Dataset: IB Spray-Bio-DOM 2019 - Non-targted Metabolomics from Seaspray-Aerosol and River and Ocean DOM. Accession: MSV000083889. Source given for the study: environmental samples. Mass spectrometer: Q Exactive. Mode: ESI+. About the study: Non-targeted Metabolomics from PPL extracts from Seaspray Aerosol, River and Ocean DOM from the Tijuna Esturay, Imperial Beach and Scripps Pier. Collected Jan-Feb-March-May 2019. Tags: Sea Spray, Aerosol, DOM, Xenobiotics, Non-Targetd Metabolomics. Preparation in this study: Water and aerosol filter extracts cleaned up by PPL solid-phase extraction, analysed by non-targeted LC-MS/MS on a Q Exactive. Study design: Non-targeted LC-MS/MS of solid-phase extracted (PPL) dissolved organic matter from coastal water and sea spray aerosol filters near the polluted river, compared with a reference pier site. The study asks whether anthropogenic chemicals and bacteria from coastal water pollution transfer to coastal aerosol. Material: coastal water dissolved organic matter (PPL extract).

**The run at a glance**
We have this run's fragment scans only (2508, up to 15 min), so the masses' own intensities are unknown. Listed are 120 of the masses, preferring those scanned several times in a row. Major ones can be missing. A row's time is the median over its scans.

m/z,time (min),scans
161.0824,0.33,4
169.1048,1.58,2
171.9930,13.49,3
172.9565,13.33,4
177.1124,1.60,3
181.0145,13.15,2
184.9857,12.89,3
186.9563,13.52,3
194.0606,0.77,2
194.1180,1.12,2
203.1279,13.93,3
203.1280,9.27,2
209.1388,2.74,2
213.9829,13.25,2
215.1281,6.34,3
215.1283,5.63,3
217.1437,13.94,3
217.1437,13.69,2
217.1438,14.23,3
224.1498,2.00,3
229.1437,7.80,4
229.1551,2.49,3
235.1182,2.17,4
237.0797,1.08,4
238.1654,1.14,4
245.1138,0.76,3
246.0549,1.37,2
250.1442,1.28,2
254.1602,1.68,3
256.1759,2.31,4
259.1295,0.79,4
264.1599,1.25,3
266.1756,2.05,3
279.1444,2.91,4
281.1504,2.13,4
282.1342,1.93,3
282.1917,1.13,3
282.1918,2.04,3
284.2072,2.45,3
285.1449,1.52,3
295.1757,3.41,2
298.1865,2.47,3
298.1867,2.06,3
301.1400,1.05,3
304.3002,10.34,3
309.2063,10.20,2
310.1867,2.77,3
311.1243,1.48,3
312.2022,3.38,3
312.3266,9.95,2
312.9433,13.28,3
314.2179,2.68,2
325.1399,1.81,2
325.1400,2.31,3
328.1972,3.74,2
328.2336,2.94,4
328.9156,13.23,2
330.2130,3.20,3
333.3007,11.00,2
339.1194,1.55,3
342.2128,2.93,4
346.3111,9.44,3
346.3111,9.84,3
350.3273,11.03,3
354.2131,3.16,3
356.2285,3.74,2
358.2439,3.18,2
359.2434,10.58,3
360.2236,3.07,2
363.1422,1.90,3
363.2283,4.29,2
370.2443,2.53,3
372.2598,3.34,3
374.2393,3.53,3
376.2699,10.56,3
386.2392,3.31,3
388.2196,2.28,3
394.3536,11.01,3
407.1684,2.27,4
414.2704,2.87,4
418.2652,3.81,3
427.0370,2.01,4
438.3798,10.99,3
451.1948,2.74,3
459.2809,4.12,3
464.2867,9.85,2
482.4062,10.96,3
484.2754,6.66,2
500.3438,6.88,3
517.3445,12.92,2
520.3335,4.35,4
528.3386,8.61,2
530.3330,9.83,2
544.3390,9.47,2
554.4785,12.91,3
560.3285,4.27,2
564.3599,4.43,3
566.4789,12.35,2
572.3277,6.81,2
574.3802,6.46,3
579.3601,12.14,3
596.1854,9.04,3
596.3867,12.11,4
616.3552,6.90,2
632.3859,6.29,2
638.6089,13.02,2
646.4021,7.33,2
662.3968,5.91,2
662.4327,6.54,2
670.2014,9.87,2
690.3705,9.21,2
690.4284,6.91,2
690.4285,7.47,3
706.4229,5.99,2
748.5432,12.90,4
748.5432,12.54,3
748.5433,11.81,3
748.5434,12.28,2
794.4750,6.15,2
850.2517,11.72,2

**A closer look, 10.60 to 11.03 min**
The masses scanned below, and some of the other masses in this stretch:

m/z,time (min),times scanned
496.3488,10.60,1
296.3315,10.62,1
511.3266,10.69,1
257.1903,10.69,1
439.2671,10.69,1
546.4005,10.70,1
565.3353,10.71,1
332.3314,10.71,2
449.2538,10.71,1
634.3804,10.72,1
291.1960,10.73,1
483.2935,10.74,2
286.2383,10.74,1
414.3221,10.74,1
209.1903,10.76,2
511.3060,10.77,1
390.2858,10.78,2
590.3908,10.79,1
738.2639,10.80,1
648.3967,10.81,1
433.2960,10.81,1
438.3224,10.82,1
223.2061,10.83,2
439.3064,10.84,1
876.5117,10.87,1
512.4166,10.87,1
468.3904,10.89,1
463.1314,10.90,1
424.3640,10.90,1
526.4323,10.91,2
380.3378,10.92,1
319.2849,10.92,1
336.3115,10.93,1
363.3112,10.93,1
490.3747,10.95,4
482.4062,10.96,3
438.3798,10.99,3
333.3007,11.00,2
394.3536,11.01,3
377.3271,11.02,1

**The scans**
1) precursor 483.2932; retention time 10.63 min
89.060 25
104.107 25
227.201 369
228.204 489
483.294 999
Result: Composition C24H44NaO8+; not identified further. This ion alone may not settle the call.

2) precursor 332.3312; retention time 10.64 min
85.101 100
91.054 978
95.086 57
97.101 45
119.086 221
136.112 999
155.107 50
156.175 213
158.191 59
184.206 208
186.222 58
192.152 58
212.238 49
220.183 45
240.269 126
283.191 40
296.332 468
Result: Composition C23H42N+; not identified further. Class: Benzene and substituted derivatives.
Fragment ions: 240.269: C16H34N+ (C7H8 lost) | 212.238: C14H30N+ | 186.222: C12H28N+ | 184.206: C12H26N+ | 158.191: C10H24N+ | 156.175: C10H22N+ | 136.112: C9H14N+ | 119.086: C9H11+ | 97.101: C7H13+ | 95.086: C7H11+ | 91.054: C7H7+ | 85.101: C6H13+

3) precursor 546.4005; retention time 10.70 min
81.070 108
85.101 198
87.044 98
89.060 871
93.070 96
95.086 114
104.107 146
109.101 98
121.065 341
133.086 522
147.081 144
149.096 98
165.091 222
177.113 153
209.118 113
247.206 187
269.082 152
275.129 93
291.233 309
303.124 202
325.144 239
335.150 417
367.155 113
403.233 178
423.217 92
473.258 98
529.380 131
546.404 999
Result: Small ions: 165.091 C10H13O2+, 149.096 C10H13O+, 121.065 C8H9O+, 109.101 C8H13+, 104.107 C5H14NO+, 95.086 C7H11+, 93.070 C7H9+, 89.060 C4H9O2+, 87.044 C4H7O2+, 85.101 C6H13+, 81.070 C6H9+. Commonly read as 104.107 (choline), 89.060 (polyethylene glycol unit), though other structures fit. No formula scored well. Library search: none.

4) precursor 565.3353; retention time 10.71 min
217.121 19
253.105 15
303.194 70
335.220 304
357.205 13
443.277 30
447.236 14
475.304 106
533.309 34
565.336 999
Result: Ion C29H50NaO9+, likely [M+Na]+ of C29H50O9; structure open.
Fragment ions: 565.336: C29H50NaO9+ precursor | 533.309: C28H46NaO8+ (CH4O lost) | 475.304: C26H44NaO6+ (C3H6O3 lost) | 447.236: C23H36NaO7+ | 443.277: C25H40NaO5+ | 357.205: C20H30NaO4+ | 335.220: C18H32NaO4+ | 303.194: C17H28NaO3+ | 253.105: C11H18NaO5+ | 217.121: C12H18NaO2+

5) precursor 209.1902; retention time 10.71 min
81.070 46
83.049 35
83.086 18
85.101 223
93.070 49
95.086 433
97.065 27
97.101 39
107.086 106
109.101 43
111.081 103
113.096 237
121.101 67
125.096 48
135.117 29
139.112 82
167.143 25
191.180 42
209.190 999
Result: Composition C14H25O+; not identified further.
Fragment ions: 209.190: C14H25O+ precursor | 191.180: C14H23+ (H2O lost) | 167.143: C11H19O+ (C3H6 lost) | 139.112: C9H15O+ (C5H10 lost) | 135.117: C10H15+ (C4H10O lost) | 125.096: C8H13O+ (C6H12 lost) | 121.101: C9H13+ (C5H12O lost) | 113.096: C7H13O+ (C7H12 lost) | 111.081: C7H11O+ (C7H14 lost) | 109.101: C8H13+ | 107.086: C8H11+ | 97.101: C7H13+ | 97.065: C6H9O+ | 95.086: C7H11+ | 93.070: C7H9+ | 85.101: C6H13+ | 83.086: C6H11+ | 83.049: C5H7O+ | 81.070: C6H9+

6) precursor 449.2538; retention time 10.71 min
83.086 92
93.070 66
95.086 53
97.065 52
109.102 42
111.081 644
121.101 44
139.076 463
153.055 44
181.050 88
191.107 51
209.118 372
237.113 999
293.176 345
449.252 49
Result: Composition C25H37O7+; not identified further.
Fragment ions: 449.252: C25H37O7+ precursor | 293.176: C17H25O4+ | 237.113: C13H17O4+ | 209.118: C12H17O3+ | 191.107: C12H15O2+ | 181.050: C9H9O4+ | 153.055: C8H9O3+ | 139.076: C8H11O2+ | 121.101: C9H13+ | 111.081: C7H11O+ | 109.102: C8H13+ | 97.065: C6H9O+ | 95.086: C7H11+ | 93.070: C7H9+ | 83.086: C6H11+

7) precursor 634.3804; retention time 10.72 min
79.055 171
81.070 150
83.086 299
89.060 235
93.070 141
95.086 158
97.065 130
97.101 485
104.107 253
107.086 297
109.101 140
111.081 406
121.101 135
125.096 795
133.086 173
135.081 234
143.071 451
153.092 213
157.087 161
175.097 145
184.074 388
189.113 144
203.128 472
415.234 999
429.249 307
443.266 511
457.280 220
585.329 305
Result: Tentative formulas, best first: C31H56NO12+ 0.75. Assuming C31H56NO12+: assigned product ions: 585.329 C30H49O11+, 457.280 C24H41O8+, 443.266 C23H39O8+, 429.249 C22H37O8+, 415.234 C21H35O8+, 203.128 C10H19O4+, 189.113 C9H17O4+, 175.097 C8H15O4+, 157.087 C8H13O3+, 153.092 C9H13O2+, 143.071 C7H11O3+, 135.081 C9H11O+, 125.096 C8H13O+, 121.101 C9H13+, 111.081 C7H11O+, 109.101 C8H13+, 107.086 C8H11+, 97.101 C7H13+, 97.065 C6H9O+, 95.086 C7H11+, 93.070 C7H9+, 89.060 C4H9O2+, 83.086 C6H11+, 81.070 C6H9+, 79.055 C6H7+. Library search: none.

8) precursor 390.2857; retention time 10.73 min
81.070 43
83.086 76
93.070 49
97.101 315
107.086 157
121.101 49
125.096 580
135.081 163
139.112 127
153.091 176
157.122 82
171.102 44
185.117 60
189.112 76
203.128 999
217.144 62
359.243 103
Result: Composition C20H40NO6+; not identified further.
Fragment ions: 359.243: C19H35O6+ (CH5N lost) | 217.144: C11H21O4+ | 203.128: C10H19O4+ | 189.112: C9H17O4+ | 185.117: C10H17O3+ | 171.102: C9H15O3+ | 157.122: C9H17O2+ | 153.091: C9H13O2+ | 139.112: C9H15O+ | 135.081: C9H11O+ | 125.096: C8H13O+ | 121.101: C9H13+ | 107.086: C8H11+ | 97.101: C7H13+ | 93.070: C7H9+ | 83.086: C6H11+ | 81.070: C6H9+

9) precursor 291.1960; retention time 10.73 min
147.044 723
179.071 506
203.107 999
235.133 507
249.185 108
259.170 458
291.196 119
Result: Composition C18H27O3+; not identified further. Class: Cinnamic acids and derivatives.
Fragment ions: 291.196: C18H27O3+ precursor | 259.170: C17H23O2+ (CH4O lost) | 249.185: C16H25O2+ (C2H2O lost) | 235.133: C14H19O3+ (C4H8 lost) | 203.107: C13H15O2+ (C5H12O lost) | 179.071: C10H11O3+ | 147.044: C9H7O2+

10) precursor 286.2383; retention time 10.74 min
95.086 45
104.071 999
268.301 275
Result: Composition C16H32NO3+; not identified further.
Fragment ions: 104.071: C4H10NO2+ | 95.086: C7H11+

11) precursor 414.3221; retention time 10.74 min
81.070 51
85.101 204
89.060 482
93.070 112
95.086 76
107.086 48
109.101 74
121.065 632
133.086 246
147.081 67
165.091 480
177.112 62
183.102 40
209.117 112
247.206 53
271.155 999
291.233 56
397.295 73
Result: Tentatively nonoxynol 4, CCCCCCCCCc1ccc(OCCOCCOCCOCCO)cc1 or a related isomer (C23H40O5, [M+NH4]+).
Fragment ions: 397.295: C23H41O5+ (NH3 lost) | 271.155: C14H23O5+ | 209.117: C12H17O3+ | 183.102: C10H15O3+ | 165.091: C10H13O2+ | 147.081: C10H11O+ | 121.065: C8H9O+ | 109.101: C8H13+ | 107.086: C8H11+ | 95.086: C7H11+ | 93.070: C7H9+ | 85.101: C6H13+ | 81.070: C6H9+

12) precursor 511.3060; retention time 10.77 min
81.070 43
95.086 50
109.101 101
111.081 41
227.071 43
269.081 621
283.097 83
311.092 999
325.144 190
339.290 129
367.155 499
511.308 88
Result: Tentative composition C31H43O6+.
Fragment ions: 511.308: C31H43O6+ precursor | 367.155: C22H23O5+ | 325.144: C20H21O4+ | 311.092: C18H15O5+ | 283.097: C17H15O4+ | 269.081: C16H13O4+ | 227.071: C14H11O3+ | 111.081: C7H11O+ | 109.101: C8H13+ | 95.086: C7H11+ | 81.070: C6H9+

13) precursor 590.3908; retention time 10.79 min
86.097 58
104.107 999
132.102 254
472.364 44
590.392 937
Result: Tentative formulas, best first: C30H56NO10+ 0.81. Assuming C30H56NO10+: fragments: 472.364 C26H50NO6+, 132.102 C6H14NO2+, 104.107 C5H14NO+, 86.097 C5H12N+. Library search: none.

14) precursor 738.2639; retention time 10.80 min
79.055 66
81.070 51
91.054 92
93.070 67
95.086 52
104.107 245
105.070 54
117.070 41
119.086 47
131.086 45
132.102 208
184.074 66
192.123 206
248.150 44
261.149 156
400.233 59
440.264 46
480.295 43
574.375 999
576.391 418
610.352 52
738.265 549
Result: Small ions: 132.102 C6H14NO2+, 105.070 C8H9+, 104.107 C5H14NO+, 95.086 C7H11+, 93.070 C7H9+, 91.054 C7H7+, 81.070 C6H9+, 79.055 C6H7+. Commonly read as 104.107 (choline), though other structures fit. No formula scored well. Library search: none.

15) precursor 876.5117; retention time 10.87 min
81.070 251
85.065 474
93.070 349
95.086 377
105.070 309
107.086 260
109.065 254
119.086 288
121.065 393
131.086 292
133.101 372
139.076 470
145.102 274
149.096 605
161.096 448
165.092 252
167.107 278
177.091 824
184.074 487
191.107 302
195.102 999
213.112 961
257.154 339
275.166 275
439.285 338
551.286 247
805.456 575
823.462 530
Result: Small ions: 167.107 C10H15O2+, 165.092 C10H13O2+, 149.096 C10H13O+, 145.102 C11H13+, 139.076 C8H11O2+, 131.086 C10H11+, 121.065 C8H9O+, 119.086 C9H11+, 109.065 C7H9O+, 107.086 C8H11+, 105.070 C8H9+, 95.086 C7H11+, 93.070 C7H9+, 85.065 C5H9O+, 81.070 C6H9+. No formula scored well. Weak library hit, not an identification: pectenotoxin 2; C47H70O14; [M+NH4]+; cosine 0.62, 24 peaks.

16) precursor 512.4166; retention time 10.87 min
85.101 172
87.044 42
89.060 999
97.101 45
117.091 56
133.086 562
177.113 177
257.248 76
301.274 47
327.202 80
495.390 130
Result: [M+NH4]+ of C26H54O8; probably Dodecylheptaglycol, CCCCCCCCCCCCOCCOCCOCCOCCOCCOCCOCCO or a near isomer. Class: Organooxygen compounds.
Fragment ions: 495.390: C26H55O8+ (NH3 lost) | 327.202: C14H31O8+ | 257.248: C16H33O2+ | 177.113: C8H17O4+ | 117.091: C6H13O2+ | 97.101: C7H13+ | 89.060: C4H9O2+ | 87.044: C4H7O2+ | 85.101: C6H13+

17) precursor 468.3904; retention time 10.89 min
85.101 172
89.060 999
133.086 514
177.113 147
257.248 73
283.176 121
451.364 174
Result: Ion C24H54NO7+, likely [M+NH4]+ of C24H50O7; structure open. Class: Organooxygen compounds.
Ranked candidates for C24H50O7 [M+NH4]+: Hexaethylene glycol monododecyl ether, CCCCCCCCCCCCOCCOCCOCCOCCOCCOCCO (0.38) | CCCCCCCCCCC(C)OCCOCCOCCOCCOCCOCCO (in silico) (0.05) | something else (0.57)
Fragment ions: 451.364: C24H51O7+ (NH3 lost) | 283.176: C12H27O7+ | 257.248: C16H33O2+ | 85.101: C6H13+

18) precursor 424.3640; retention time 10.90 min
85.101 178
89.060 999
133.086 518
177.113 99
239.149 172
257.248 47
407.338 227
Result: [M+NH4]+ of C22H46O6; probably Laureth-5, CCCCCCCCCCCCOCCOCCOCCOCCOCCO or a near isomer. Class: Organooxygen compounds.
Fragment ions: 407.338: C22H47O6+ (NH3 lost) | 239.149: C10H23O6+ | 85.101: C6H13+

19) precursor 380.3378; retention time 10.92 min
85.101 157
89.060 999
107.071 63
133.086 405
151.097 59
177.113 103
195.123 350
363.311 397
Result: [M+NH4]+ of C20H42O5; probably 3,6,9,12-Tetraoxatetracosan-1-ol, CCCCCCCCCCCCOCCOCCOCCOCCO or a near isomer. Class: Organooxygen compounds.
Fragment ions: 363.311: C20H43O5+ (NH3 lost) | 195.123: C8H19O5+ | 151.097: C6H15O4+ | 107.071: C4H11O3+ | 85.101: C6H13+

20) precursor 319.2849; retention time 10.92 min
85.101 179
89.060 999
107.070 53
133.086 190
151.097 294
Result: C18H38O4, seen as [M+H]+. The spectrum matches Triethylene Glycol Monododecyl Ether, O(CCOCCO)CCOCCCCCCCCCCCC (MSI level 2). Branching and double-bond position are not determined by this spectrum.
Fragment ions: 151.097: C6H15O4+ | 107.070: C4H11O3+ | 85.101: C6H13+

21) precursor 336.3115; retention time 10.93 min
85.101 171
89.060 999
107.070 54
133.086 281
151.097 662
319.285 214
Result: Comes out with scan 20, and the two masses fit one molecule, C18H38O4, as [M+H]+ there and [M+NH4]+ here. [M+NH4]+ of C18H38O4; probably Triethylene Glycol Monododecyl Ether, CCCCCCCCCCCCOCCOCCOCCO or a near isomer.
Fragment ions: 319.285: C18H39O4+ (NH3 lost) | 151.097: C6H15O4+ | 107.070: C4H11O3+ | 85.101: C6H13+

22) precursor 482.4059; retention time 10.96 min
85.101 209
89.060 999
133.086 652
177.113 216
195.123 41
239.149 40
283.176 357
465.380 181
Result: Ion C25H56NO7+, likely [M+NH4]+ of C25H52O7; structure open.
Ranked candidates for C25H52O7 [M+NH4]+: CCCCCCCCCCCCCOCCOCCOCCOCCOCCOCCO (0.27) | CCCCCCCCCCCC(C)OCCOCCOCCOCCOCCOCCO (in silico) (0.08) | something else (0.65)
Fragment ions: 465.380: C25H53O7+ (NH3 lost) | 283.176: C12H27O7+ | 239.149: C10H23O6+ | 195.123: C8H19O5+ | 85.101: C6H13+

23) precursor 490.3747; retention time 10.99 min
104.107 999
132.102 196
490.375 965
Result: [M+H]+ of C26H51NO7; probably LDGCC 16:0, CCCCCCCCCCCCCCCC(=O)OCC(O)COC(OCC[N+](C)(C)C)C(=O)[O-] or a near isomer.
Fragment ions: 490.375: C26H52NO7+ precursor | 132.102: C6H14NO2+ | 104.107: C5H14NO+

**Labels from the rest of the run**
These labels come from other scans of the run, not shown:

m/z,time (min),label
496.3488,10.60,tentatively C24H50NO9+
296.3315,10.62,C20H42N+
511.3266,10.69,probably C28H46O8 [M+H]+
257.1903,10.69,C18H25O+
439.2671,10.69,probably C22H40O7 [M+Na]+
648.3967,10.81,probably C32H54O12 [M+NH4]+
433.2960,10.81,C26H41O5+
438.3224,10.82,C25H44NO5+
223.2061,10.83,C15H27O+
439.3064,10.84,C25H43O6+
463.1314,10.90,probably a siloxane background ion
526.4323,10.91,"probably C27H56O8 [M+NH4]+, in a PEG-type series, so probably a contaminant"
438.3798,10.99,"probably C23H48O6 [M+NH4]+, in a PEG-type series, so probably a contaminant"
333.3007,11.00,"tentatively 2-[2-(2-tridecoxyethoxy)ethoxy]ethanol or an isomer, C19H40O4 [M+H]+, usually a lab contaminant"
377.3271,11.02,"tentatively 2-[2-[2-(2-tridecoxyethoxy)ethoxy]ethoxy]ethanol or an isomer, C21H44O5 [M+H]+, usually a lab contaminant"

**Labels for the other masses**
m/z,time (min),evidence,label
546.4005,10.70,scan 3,unknown
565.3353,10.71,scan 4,probably C29H50O9 [M+Na]+
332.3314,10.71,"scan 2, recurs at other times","C23H42N+ (perhaps background, or a peak's tail)"
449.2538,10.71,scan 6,C25H37O7+
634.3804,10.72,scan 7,unknown
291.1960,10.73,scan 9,C18H27O3+
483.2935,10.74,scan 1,probably C24H44NaO8+
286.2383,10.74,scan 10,C16H32NO3+
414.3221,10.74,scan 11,"tentatively nonoxynol 4 or an isomer, C23H40O5 [M+NH4]+, usually a lab contaminant"
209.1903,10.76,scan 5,C14H25O+
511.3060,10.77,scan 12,tentatively C31H43O6+
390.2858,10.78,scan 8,C20H40NO6+
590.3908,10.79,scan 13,unknown
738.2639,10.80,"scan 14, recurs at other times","unknown (perhaps background, or a peak's tail)"
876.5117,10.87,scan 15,unknown
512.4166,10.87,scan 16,"likely Dodecylheptaglycol or an isomer, C26H54O8 [M+NH4]+, usually a lab contaminant"
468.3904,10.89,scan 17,"probably C24H50O7 [M+NH4]+, in a PEG-type series, so probably a contaminant"
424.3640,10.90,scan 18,"likely Laureth-5 or an isomer, C22H46O6 [M+NH4]+, usually a lab contaminant"
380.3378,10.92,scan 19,"likely 3,6,9,12-Tetraoxatetracosan-1-ol or an isomer, C20H42O5 [M+NH4]+, usually a lab contaminant"
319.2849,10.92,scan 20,"putatively Triethylene Glycol Monododecyl Ether or an isomer, C18H38O4 [M+H]+, usually a lab contaminant"
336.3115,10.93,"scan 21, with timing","probably [M+NH4]+ of the molecule that gives 319.2849 (putatively Triethylene Glycol Monododecyl Ether or an isomer), usually a lab contaminant"
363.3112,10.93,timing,"probably [M+H]+ of the molecule that gives 380.3378 (likely 3,6,9,12-Tetraoxatetracosan-1-ol or an isomer), usually a lab contaminant"
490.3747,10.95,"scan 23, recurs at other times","likely LDGCC 16:0 or an isomer, C26H51NO7 [M+H]+ (perhaps background, or a peak's tail)"
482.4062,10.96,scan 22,"probably C25H52O7 [M+NH4]+, in a PEG-type series, so probably a contaminant"
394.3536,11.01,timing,"probably [M+NH4]+ of the molecule that gives 377.3271 (C21H44O5), usually a lab contaminant"

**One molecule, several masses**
- At 10.92 min, 2 masses probably come from one molecule, likely 3,6,9,12-Tetraoxatetracosan-1-ol or an isomer (C20H42O5), usually a lab contaminant: 380.3378 [M+NH4]+ and 363.3112 [M+H]+.
- At 10.92 min, 2 masses probably come from one molecule, putatively Triethylene Glycol Monododecyl Ether or an isomer (C18H38O4), usually a lab contaminant: 319.2849 [M+H]+ and 336.3115 [M+NH4]+.
- At 11.02 min, 2 masses probably come from one molecule, tentatively 2-[2-[2-(2-tridecoxyethoxy)ethoxy]ethoxy]ethanol or an isomer (C21H44O5), usually a lab contaminant: 377.3271 [M+H]+ and 394.3536 [M+NH4]+.